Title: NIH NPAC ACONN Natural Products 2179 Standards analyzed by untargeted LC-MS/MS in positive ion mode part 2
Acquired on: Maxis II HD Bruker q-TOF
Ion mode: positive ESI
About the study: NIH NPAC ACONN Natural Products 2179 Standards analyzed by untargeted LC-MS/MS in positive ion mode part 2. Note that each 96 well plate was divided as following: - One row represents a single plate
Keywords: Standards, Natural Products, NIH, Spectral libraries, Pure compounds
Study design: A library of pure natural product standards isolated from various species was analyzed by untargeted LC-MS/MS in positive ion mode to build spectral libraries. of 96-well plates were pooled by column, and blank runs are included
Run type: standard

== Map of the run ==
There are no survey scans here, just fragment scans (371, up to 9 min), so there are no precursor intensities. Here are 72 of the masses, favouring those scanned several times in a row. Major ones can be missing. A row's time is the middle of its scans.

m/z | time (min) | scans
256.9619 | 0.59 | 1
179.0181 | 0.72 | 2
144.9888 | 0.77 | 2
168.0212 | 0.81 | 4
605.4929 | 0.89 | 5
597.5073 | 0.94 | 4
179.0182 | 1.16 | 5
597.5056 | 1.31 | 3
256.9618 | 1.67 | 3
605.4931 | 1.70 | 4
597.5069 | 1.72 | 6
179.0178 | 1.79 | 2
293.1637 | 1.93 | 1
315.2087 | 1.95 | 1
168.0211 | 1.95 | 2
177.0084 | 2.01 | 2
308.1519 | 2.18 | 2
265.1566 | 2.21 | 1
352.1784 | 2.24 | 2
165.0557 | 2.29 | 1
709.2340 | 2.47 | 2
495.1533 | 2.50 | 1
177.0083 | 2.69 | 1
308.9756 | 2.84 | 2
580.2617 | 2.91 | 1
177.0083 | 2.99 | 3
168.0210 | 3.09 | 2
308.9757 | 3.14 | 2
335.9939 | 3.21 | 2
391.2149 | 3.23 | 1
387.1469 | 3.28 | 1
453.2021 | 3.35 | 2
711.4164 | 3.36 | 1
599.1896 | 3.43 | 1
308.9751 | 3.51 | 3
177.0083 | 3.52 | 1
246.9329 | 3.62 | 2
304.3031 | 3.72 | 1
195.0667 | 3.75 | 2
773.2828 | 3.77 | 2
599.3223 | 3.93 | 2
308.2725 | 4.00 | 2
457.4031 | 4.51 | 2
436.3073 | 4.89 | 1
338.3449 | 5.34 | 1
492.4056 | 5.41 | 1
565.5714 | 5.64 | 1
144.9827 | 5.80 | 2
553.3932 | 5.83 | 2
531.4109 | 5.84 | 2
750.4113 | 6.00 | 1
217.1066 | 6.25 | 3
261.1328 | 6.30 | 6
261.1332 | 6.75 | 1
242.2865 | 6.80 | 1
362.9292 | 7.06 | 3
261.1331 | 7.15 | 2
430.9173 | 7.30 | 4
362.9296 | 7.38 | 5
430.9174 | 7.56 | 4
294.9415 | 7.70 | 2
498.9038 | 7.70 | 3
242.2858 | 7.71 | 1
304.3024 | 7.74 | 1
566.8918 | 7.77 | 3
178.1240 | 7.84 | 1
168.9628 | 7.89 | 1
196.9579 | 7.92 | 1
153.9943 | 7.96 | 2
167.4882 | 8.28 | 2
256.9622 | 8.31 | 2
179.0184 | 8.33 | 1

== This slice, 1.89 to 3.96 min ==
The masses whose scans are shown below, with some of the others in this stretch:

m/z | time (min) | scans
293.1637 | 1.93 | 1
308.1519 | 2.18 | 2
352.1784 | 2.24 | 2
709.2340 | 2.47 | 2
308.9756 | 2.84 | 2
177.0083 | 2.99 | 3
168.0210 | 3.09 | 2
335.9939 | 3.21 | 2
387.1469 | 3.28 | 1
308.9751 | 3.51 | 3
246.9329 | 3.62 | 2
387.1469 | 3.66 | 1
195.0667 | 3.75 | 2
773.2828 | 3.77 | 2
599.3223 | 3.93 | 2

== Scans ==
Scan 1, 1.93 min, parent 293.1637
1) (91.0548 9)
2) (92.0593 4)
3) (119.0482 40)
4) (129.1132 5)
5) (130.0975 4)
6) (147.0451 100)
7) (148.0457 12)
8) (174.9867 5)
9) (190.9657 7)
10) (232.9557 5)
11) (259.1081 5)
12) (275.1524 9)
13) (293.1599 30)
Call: C14H21N4O3+; most likely C14H20N4O3 as [M+H]+. No structure assigned. Estimated probability 0.91. Likely class: Cinnamic acids and derivatives.
Chance of each structure for C14H20N4O3 [M+H]+: N=C(N)NCC(O)CCNC(=O)C=Cc1ccc(O)cc1: 0.27; NC(N)=NCCC(O)CNC(=O)C=Cc1ccc(O)cc1: 0.04; something else: 0.69

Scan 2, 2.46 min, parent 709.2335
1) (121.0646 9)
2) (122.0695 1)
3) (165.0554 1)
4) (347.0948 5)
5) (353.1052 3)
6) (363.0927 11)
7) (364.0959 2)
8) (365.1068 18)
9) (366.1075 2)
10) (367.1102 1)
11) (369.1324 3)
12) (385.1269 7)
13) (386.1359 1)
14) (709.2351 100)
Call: Excelside b, CC=C1C(OC2OC(COC3OC(CO)C(O)C(O)C3O)C(O)C(O)C2O)OC=C(C(=O)OC)C1CC(=O)OCCc1ccc(O)cc1 or a close isomer (C31H42O17, [M+Na]+). Estimated probability 0.94. Likely class: Prenol lipids.
Chance of each structure for C31H42O17 [M+Na]+: Excelside b, CC=C1C(OC2OC(COC3OC(CO)C(O)C(O)C3O)C(O)C(O)C2O)OC=C(C(=O)OC)C1CC(=O)OCCc1ccc(O)cc1: 0.45; CC=C1C(OC2OC(CO)C(O)C(OC3OC(CO)C(O)C(O)C3O)C2O)OC=C(C(=O)OC)C1CC(=O)OCCc1ccc(O)cc1: 0.05; something else: 0.50

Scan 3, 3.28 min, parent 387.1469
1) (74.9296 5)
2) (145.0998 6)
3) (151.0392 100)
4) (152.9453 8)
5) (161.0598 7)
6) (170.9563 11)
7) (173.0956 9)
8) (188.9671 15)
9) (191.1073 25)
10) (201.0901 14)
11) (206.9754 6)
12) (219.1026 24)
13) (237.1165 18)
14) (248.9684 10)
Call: C21H23O7+; most likely C21H22O7 as [M+H]+. No structure assigned. Estimated probability 0.93.
Chance of each structure for C21H22O7 [M+H]+: CC=CC1=CC2=C(CO1)C(OC(=O)c1c(C)cc(O)cc1O)C(C)(O)C(=O)C2: 0.24; something else: 0.76

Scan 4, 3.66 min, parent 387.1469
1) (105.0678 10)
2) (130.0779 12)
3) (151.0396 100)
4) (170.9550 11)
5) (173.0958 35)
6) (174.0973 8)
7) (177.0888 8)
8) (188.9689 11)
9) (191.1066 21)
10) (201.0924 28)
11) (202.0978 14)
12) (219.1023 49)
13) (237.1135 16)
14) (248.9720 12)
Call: C21H23O7+; most likely C21H22O7 as [M+H]+. No structure assigned. Estimated probability 0.93.
Chance of each structure for C21H22O7 [M+H]+: CC=CC1=CC2=C(CO1)C(OC(=O)c1c(C)cc(O)cc1O)C(C)(O)C(=O)C2: 0.24; something else: 0.76

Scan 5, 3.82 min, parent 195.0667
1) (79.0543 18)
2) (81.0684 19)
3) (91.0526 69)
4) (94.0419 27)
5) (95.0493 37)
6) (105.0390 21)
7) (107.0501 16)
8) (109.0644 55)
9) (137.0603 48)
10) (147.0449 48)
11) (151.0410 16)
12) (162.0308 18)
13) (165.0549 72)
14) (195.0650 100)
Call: Ion formula C10H11O4+; adduct and structure open. Estimated probability 0.98.

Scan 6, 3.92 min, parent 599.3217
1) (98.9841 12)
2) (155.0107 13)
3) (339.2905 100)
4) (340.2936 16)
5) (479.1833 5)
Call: C27H52O12P+; most likely C27H51O12P as [M+H]+. No structure assigned. Estimated probability 0.97. Likely class: Glycerophospholipids.

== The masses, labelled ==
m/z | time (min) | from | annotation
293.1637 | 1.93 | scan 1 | probably C14H20N4O3 [M+H]+
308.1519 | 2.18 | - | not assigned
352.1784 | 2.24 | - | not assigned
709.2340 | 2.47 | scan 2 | Excelside b or an isomer, C31H42O17 [M+Na]+
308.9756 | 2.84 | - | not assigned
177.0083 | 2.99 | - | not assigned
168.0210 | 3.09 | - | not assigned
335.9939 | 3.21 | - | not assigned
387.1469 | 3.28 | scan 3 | probably C21H22O7 [M+H]+
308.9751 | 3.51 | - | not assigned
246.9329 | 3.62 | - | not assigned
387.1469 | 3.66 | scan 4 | probably C21H22O7 [M+H]+
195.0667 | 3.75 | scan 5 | C10H11O4+
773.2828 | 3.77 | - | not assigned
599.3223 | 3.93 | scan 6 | probably C27H51O12P [M+H]+